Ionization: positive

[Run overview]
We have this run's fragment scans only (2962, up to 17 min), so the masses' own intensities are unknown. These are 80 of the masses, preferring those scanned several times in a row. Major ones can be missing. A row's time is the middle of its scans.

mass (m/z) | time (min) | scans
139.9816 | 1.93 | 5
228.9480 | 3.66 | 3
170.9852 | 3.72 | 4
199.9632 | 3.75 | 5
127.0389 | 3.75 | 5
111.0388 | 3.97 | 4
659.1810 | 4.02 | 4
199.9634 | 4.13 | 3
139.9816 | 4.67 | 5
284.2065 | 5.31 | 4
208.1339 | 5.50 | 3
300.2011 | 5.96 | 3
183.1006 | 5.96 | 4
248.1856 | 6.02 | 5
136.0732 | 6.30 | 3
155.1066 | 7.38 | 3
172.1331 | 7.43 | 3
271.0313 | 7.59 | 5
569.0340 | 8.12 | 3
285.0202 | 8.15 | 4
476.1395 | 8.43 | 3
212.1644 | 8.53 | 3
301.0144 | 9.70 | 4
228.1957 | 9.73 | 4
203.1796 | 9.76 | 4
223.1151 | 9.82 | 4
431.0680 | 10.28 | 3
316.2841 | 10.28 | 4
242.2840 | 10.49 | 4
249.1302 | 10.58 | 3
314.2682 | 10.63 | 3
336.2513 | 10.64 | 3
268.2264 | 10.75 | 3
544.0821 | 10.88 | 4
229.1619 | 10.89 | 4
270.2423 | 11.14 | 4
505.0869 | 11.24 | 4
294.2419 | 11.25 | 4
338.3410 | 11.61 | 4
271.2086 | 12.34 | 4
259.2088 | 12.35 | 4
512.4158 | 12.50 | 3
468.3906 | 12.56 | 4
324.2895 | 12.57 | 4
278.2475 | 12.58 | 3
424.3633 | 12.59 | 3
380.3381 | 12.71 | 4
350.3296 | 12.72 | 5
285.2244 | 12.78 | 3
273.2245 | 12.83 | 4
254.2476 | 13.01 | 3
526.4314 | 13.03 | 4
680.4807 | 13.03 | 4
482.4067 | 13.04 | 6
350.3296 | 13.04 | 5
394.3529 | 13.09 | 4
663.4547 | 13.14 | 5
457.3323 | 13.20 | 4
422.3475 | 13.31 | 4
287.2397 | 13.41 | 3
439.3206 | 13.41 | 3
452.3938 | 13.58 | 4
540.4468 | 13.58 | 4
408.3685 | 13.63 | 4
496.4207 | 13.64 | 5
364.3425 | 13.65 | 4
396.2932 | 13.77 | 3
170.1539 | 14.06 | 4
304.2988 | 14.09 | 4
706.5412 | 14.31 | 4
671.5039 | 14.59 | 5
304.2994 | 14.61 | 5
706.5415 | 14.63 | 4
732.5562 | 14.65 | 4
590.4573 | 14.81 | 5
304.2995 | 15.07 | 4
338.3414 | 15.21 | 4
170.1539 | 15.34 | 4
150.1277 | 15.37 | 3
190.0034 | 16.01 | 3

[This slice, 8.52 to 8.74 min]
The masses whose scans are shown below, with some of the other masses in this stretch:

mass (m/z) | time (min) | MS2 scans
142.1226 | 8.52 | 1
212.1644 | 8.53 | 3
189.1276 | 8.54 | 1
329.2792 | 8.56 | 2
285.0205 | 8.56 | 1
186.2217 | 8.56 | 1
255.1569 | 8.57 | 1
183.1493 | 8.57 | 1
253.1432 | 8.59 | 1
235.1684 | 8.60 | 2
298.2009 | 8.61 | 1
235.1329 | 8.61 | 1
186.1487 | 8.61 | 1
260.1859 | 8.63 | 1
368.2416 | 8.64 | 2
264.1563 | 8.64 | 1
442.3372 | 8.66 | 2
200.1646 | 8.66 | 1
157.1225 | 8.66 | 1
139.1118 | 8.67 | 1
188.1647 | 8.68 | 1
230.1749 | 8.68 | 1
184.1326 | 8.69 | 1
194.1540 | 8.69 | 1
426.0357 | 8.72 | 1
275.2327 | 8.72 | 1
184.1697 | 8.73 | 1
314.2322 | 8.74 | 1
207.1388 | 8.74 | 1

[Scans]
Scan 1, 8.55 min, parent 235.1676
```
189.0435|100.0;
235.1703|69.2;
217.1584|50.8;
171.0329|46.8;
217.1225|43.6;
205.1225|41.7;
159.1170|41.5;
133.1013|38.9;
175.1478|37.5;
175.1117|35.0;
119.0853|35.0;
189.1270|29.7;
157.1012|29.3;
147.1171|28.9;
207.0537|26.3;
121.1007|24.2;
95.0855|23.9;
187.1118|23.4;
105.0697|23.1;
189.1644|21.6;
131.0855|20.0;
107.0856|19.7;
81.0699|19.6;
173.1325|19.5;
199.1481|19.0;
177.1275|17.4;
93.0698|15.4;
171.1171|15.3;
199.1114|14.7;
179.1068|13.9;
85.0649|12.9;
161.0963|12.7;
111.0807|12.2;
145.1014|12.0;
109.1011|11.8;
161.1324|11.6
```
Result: The ion is C15H23O2+. Confidence 1.00.
Peaks: 81.0699 C6H9+; 85.0649 C5H9O+; 93.0698 C7H9+; 95.0855 C7H11+; 105.0697 C8H9+; 107.0856 C8H11+; 109.1011 C8H13+; 111.0807 C7H11O+; 119.0853 C9H11+; 121.1007 C9H13+; 131.0855 C10H11+; 133.1013 C10H13+; 145.1014 C11H13+; 147.1171 C11H15+; 157.1012 C12H13+; 159.1170 C12H15+; 161.0963 C11H13O+; 161.1324 C12H17+; 171.1171 C13H15+; 173.1325 C13H17+; 175.1117 C12H15O+; 175.1478 C13H19+; 177.1275 C12H17O+; 179.1068 C11H15O2+; 187.1118 C13H15O+; 189.1270 C13H17O+; 189.1644 C14H21+; 199.1481 C15H19+; 205.1225 C13H17O2+; 217.1584 C15H21O+; 235.1703 C15H23O2+ (precursor)

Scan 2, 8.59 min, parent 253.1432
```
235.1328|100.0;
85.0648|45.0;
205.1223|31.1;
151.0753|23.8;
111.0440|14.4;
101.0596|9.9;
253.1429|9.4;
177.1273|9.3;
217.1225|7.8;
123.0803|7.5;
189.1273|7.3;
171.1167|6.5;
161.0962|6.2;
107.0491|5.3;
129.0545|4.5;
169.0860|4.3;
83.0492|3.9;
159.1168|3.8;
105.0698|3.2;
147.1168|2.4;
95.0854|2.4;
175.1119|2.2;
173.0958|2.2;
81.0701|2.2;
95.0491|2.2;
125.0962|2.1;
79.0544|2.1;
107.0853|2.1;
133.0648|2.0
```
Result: The ion is C14H21O4+. Confidence 1.00.
Peaks: 85.0648 C5H9O+; 101.0596 C5H9O2+; 107.0491 C7H7O+; 111.0440 C6H7O2+; 123.0803 C8H11O+; 129.0545 C6H9O3+; 151.0753 C9H11O2+; 161.0962 C11H13O+; 169.0860 C9H13O3+; 171.1167 C13H15+; 177.1273 C12H17O+; 189.1273 C13H17O+; 205.1223 C13H17O2+; 217.1225 C14H17O2+; 235.1328 C14H19O3+; 253.1429 C14H21O4+ (precursor)

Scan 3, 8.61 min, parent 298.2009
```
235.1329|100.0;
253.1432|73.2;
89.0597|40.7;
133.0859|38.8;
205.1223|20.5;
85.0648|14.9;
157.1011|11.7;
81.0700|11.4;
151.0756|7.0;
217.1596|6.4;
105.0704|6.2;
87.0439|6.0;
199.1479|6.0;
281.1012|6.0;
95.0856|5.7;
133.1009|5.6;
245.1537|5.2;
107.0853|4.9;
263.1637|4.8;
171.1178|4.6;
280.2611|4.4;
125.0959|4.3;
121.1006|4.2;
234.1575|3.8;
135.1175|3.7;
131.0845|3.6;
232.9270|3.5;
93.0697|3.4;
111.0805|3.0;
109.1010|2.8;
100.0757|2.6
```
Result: Ion C16H28NO4+, likely [M+NH4]+ of C16H24O4; structure open. Confidence 0.93.
Peaks: 81.0700 C6H9+; 85.0648 C5H9O+; 87.0439 C4H7O2+; 95.0856 C7H11+; 105.0704 C8H9+; 107.0853 C8H11+; 121.1006 C9H13+; 125.0959 C8H13O+; 133.1009 C10H13+; 151.0756 C9H11O2+; 157.1011 C12H13+; 171.1178 C13H15+; 199.1479 C15H19+; 205.1223 C13H17O2+; 217.1596 C15H21O+; 235.1329 C14H19O3+; 245.1537 C16H21O2+; 253.1432 C14H21O4+; 263.1637 C16H23O3+

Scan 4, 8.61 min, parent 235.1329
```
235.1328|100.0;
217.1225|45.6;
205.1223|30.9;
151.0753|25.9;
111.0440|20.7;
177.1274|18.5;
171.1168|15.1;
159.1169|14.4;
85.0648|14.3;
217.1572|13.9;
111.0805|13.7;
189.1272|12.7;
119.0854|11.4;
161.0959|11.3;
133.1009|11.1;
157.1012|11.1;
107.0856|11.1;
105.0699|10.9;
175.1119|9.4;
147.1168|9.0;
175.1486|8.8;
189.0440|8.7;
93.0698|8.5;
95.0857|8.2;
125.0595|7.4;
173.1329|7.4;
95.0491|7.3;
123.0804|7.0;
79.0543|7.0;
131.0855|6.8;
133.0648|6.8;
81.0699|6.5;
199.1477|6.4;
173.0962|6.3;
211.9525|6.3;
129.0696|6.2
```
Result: The ion is C14H19O3+. Confidence 1.00.
Peaks: 79.0543 C6H7+; 81.0699 C6H9+; 85.0648 C5H9O+; 93.0698 C7H9+; 95.0491 C6H7O+; 95.0857 C7H11+; 105.0699 C8H9+; 107.0856 C8H11+; 111.0440 C6H7O2+; 111.0805 C7H11O+; 119.0854 C9H11+; 123.0804 C8H11O+; 125.0595 C7H9O2+; 129.0696 C10H9+; 131.0855 C10H11+; 133.0648 C9H9O+; 133.1009 C10H13+; 147.1168 C11H15+; 151.0753 C9H11O2+; 157.1012 C12H13+; 159.1169 C12H15+; 161.0959 C11H13O+; 171.1168 C13H15+; 173.0962 C12H13O+; 173.1329 C13H17+; 175.1119 C12H15O+; 177.1274 C12H17O+; 189.1272 C13H17O+; 205.1223 C13H17O2+; 217.1225 C14H17O2+; 235.1328 C14H19O3+ (precursor)

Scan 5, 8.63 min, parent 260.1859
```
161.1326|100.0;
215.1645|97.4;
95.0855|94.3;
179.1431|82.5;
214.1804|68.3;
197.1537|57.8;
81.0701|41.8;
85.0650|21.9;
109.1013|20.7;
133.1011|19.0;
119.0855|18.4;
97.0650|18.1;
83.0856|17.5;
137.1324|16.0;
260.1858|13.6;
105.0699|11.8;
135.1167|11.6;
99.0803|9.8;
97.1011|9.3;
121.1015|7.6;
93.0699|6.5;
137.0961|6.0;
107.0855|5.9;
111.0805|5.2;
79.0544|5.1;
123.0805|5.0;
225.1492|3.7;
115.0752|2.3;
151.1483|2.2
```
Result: The ion is C13H26NO4+. Confidence 0.99.
Peaks: 79.0544 C6H7+; 81.0701 C6H9+; 83.0856 C6H11+; 85.0650 C5H9O+; 93.0699 C7H9+; 95.0855 C7H11+; 97.0650 C6H9O+; 97.1011 C7H13+; 99.0803 C6H11O+; 105.0699 C8H9+; 107.0855 C8H11+; 109.1013 C8H13+; 111.0805 C7H11O+; 119.0855 C9H11+; 121.1015 C9H13+; 123.0805 C8H11O+; 133.1011 C10H13+; 135.1167 C10H15+; 137.0961 C9H13O+; 137.1324 C10H17+; 161.1326 C12H17+; 179.1431 C12H19O+; 197.1537 C12H21O2+; 214.1804 C12H24NO2+; 215.1645 C12H23O3+; 260.1858 C13H26NO4+ (precursor)

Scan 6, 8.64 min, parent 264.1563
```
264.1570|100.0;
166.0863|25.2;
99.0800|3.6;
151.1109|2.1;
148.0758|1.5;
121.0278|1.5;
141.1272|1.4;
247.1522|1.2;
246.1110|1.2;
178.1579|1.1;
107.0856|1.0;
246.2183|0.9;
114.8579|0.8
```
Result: The ion is C13H23NNaO3+. This ion alone may not settle the call. Confidence 0.95.
Peaks: 99.0800 C6H11O+; 107.0856 C8H11+; 121.0278 C7H5O2+; 141.1272 C9H17O+; 151.1109 C10H15O+; 166.0863 C9H12NO2+; 178.1579 C12H20N+; 264.1570 C13H23NNaO3+ (precursor)

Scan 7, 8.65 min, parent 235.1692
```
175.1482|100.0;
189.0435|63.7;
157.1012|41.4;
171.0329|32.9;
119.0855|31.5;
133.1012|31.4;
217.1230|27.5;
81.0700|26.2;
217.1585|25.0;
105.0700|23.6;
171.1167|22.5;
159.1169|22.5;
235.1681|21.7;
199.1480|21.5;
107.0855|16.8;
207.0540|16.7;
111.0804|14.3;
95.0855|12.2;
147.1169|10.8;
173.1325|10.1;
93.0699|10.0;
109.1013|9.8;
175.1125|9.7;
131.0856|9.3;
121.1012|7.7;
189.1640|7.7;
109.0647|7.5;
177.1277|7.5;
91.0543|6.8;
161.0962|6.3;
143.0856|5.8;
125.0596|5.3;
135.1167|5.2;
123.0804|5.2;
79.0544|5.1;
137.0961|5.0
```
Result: The ion is C15H23O2+. Confidence 1.00.
Peaks: 79.0544 C6H7+; 81.0700 C6H9+; 91.0543 C7H7+; 93.0699 C7H9+; 95.0855 C7H11+; 105.0700 C8H9+; 107.0855 C8H11+; 109.0647 C7H9O+; 109.1013 C8H13+; 111.0804 C7H11O+; 119.0855 C9H11+; 121.1012 C9H13+; 123.0804 C8H11O+; 125.0596 C7H9O2+; 131.0856 C10H11+; 133.1012 C10H13+; 135.1167 C10H15+; 137.0961 C9H13O+; 147.1169 C11H15+; 157.1012 C12H13+; 159.1169 C12H15+; 161.0962 C11H13O+; 171.1167 C13H15+; 173.1325 C13H17+; 175.1125 C12H15O+; 175.1482 C13H19+; 177.1277 C12H17O+; 189.1640 C14H21+; 199.1480 C15H19+; 217.1585 C15H21O+; 235.1681 C15H23O2+ (precursor)

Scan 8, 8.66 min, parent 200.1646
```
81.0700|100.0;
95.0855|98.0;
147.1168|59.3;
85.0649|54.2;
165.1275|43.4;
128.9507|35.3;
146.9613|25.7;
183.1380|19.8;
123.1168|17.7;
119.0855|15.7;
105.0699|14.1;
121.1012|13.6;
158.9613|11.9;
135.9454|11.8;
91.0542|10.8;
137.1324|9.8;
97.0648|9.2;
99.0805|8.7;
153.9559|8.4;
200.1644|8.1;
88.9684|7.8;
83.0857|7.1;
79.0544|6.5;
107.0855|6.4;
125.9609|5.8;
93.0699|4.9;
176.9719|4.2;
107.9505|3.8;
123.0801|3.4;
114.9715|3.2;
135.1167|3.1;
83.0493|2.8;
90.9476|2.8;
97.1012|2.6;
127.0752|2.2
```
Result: The ion is C11H22NO2+. Confidence 0.96.
Peaks: 79.0544 C6H7+; 81.0700 C6H9+; 83.0857 C6H11+; 85.0649 C5H9O+; 91.0542 C7H7+; 93.0699 C7H9+; 95.0855 C7H11+; 97.0648 C6H9O+; 99.0805 C6H11O+; 105.0699 C8H9+; 107.0855 C8H11+; 119.0855 C9H11+; 121.1012 C9H13+; 123.1168 C9H15+; 137.1324 C10H17+; 147.1168 C11H15+; 165.1275 C11H17O+; 183.1380 C11H19O2+; 200.1644 C11H22NO2+ (precursor)

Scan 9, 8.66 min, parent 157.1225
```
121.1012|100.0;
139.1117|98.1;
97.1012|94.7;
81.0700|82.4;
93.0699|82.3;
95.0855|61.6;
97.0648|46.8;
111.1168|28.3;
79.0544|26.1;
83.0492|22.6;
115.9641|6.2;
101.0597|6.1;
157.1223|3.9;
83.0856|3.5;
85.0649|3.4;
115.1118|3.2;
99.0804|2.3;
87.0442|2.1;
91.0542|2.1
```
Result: Ion C9H17O2+, likely [M+H]+ of C9H16O2; structure open. Confidence 0.99.
Peaks: 79.0544 C6H7+; 81.0700 C6H9+; 83.0492 C5H7O+; 93.0699 C7H9+; 95.0855 C7H11+; 97.0648 C6H9O+; 97.1012 C7H13+; 101.0597 C5H9O2+; 111.1168 C8H15+; 121.1012 C9H13+; 139.1117 C9H15O+; 157.1223 C9H17O2+ (precursor)
Candidates for C9H16O2 [M+H]+, with the chance of each: 31% Delta-nonalactone, CCCCC1CCCC(=O)O1; 10% -Nonanolactone, CCCCCC1CCC(=O)O1; 3% 3-Methyl-4-octanolide, CCCCC1OC(=O)CC1C; 56% none of these

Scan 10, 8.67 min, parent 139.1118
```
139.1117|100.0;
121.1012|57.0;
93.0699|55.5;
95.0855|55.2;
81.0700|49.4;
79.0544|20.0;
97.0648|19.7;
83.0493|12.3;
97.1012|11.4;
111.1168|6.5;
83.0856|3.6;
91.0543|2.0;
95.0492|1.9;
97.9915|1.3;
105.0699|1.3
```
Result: Appears at about the same time as scan 9, and the two masses fit one molecule, C9H16O2, as [M+H]+ there and [M+H-H2O]+ here. That would make the ion C9H15O+.
Peaks: 79.0544 C6H7+; 81.0700 C6H9+; 83.0493 C5H7O+; 83.0856 C6H11+; 93.0699 C7H9+; 95.0855 C7H11+; 97.0648 C6H9O+; 97.1012 C7H13+; 111.1168 C8H15+; 121.1012 C9H13+; 139.1117 C9H15O+ (precursor)

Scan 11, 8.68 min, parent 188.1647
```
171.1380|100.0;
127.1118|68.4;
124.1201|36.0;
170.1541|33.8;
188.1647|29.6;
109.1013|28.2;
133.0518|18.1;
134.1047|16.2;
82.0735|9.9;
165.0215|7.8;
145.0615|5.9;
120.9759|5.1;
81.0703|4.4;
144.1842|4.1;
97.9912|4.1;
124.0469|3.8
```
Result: Tentatively NAE 8:0, CCCCCCCC(=O)NCCO (C10H21NO2, [M+H]+). Confidence 0.52.
Peaks: 81.0703 C6H9+; 109.1013 C8H13+; 127.1118 C8H15O+; 170.1541 C10H20NO+; 171.1380 C10H19O2+; 188.1647 C10H22NO2+ (precursor)
Candidates for C10H21NO2 [M+H]+, with the chance of each: 52% NAE 8:0, CCCCCCCC(=O)NCCO; 3% 2-aminoethyl octanoate, CCCCCCCC(=O)OCCN (in silico); 45% none of these

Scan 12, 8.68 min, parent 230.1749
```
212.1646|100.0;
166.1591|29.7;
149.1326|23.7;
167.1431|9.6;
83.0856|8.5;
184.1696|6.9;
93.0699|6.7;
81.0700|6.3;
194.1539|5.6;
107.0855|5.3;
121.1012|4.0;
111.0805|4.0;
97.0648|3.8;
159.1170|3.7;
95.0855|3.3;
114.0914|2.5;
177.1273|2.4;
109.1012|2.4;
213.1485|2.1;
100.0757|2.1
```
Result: Ion C12H24NO3+, likely [M+H]+ of C12H23NO3; structure open. Confidence 0.98.
Peaks: 81.0700 C6H9+; 83.0856 C6H11+; 93.0699 C7H9+; 107.0855 C8H11+; 121.1012 C9H13+; 149.1326 C11H17+; 166.1591 C11H20N+; 167.1431 C11H19O+; 184.1696 C11H22NO+; 194.1539 C12H20NO+; 212.1646 C12H22NO2+
Candidates for C12H23NO3 [M+H]+, with the chance of each: 21% 12-amino-12-oxododecanoic acid, NC(=O)CCCCCCCCCCC(=O)O (in silico); 79% none of these

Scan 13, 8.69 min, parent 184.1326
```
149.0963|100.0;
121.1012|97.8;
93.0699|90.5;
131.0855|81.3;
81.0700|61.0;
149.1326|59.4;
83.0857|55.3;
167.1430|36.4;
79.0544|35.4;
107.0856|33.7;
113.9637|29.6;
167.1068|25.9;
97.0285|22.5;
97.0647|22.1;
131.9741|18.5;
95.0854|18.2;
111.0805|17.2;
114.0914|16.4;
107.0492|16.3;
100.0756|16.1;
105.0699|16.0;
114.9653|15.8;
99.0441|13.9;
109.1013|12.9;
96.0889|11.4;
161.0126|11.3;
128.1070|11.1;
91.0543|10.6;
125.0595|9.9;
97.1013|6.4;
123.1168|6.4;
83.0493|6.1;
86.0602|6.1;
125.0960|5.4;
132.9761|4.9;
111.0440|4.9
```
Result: The ion is C10H18NO2+. Confidence 1.00.
Peaks: 79.0544 C6H7+; 81.0700 C6H9+; 83.0493 C5H7O+; 83.0857 C6H11+; 91.0543 C7H7+; 93.0699 C7H9+; 95.0854 C7H11+; 97.0285 C5H5O2+; 97.0647 C6H9O+; 97.1013 C7H13+; 99.0441 C5H7O2+; 105.0699 C8H9+; 107.0492 C7H7O+; 107.0856 C8H11+; 109.1013 C8H13+; 111.0440 C6H7O2+; 111.0805 C7H11O+; 121.1012 C9H13+; 123.1168 C9H15+; 125.0595 C7H9O2+; 125.0960 C8H13O+; 131.0855 C10H11+; 149.0963 C10H13O+; 167.1068 C10H15O2+

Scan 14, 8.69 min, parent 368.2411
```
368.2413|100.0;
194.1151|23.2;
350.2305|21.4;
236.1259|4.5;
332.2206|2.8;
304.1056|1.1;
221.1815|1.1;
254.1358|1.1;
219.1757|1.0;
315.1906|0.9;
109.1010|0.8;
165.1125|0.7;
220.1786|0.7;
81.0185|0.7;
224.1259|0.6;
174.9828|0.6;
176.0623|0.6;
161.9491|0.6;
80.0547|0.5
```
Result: Losses from the precursor: H2O to 350.2305, 2 H2O to 332.2206. Tentative formulas, best first: C18H35NNaO5+, score 0.57. Top candidate: [M+Na]+ of C18H35NO5. Assuming C18H35NNaO5+: assigned ions: 350.2305 C18H33NNaO4+, 254.1358 C11H21NNaO4+, 236.1259 C11H19NNaO3+, 219.1757 C15H23O+, 194.1151 C9H17NNaO2+. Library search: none.

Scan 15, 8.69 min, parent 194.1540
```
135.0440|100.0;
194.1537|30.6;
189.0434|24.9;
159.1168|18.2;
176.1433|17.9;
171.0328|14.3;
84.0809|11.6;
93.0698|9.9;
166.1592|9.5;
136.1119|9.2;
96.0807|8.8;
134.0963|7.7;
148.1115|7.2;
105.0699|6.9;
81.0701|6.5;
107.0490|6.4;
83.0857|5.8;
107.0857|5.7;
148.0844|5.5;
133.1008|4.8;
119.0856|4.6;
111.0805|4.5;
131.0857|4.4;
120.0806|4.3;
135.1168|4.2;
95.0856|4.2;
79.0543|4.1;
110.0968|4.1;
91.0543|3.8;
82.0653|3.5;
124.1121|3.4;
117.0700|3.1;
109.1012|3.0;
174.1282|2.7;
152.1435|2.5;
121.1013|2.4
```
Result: Ion C12H20NO+, likely [M+H]+ of C12H19NO; structure open.

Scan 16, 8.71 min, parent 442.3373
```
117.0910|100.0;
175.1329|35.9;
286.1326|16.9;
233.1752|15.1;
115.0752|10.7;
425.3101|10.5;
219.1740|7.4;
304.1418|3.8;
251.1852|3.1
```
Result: [M+NH4]+ of C21H44O8, probably PPG (7), CC(O)COC(C)COC(C)COC(C)COC(C)COC(C)COC(C)CO. Confidence 0.75.
Peaks: 115.0752 C6H11O2+; 117.0910 C6H13O2+; 175.1329 C9H19O3+; 219.1740 C15H23O+; 233.1752 C12H25O4+; 425.3101 C21H45O8+
Candidates for C21H44O8 [M+NH4]+, with the chance of each: 75% PPG (7), CC(O)COC(C)COC(C)COC(C)COC(C)COC(C)COC(C)CO; 4% CC(O)COCC(C)OCC(C)OCC(C)OCC(C)OCC(C)OCC(C)O; 21% none of these

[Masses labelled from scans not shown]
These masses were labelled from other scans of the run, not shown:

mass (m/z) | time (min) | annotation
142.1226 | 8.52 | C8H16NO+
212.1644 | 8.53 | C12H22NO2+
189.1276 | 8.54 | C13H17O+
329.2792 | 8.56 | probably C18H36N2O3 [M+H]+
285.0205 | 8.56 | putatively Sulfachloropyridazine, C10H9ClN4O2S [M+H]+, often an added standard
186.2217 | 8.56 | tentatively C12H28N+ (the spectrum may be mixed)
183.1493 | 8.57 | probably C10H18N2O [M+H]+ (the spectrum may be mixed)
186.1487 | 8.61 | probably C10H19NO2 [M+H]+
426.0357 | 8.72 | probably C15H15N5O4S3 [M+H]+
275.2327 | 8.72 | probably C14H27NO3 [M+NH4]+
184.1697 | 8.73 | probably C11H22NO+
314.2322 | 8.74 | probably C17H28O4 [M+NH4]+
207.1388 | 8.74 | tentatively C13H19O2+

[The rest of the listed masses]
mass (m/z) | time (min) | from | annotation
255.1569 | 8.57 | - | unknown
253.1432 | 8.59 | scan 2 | C14H21O4+
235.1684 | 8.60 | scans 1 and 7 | C15H23O2+
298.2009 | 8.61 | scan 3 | probably C16H24O4 [M+NH4]+
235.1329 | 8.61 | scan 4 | C14H19O3+
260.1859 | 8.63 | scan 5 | C13H26NO4+
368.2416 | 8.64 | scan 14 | unknown
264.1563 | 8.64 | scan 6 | probably C13H23NNaO3+
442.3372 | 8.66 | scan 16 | likely PPG (7), C21H44O8 [M+NH4]+, usually a lab contaminant
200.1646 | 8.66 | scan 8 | C11H22NO2+
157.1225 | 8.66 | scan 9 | probably C9H16O2 [M+H]+
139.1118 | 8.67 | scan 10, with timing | probably [M+H-H2O]+ of the molecule that gives 157.1225 (C9H16O2)
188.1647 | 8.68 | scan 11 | tentatively NAE 8:0, C10H21NO2 [M+H]+
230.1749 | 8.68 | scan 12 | probably C12H23NO3 [M+H]+
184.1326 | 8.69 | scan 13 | C10H18NO2+
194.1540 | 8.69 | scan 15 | probably C12H19NO [M+H]+

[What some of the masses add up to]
- At 8.66 min, 2 masses probably come from one molecule, C9H16O2: 157.1225 [M+H]+ and 139.1118 [M+H-H2O]+.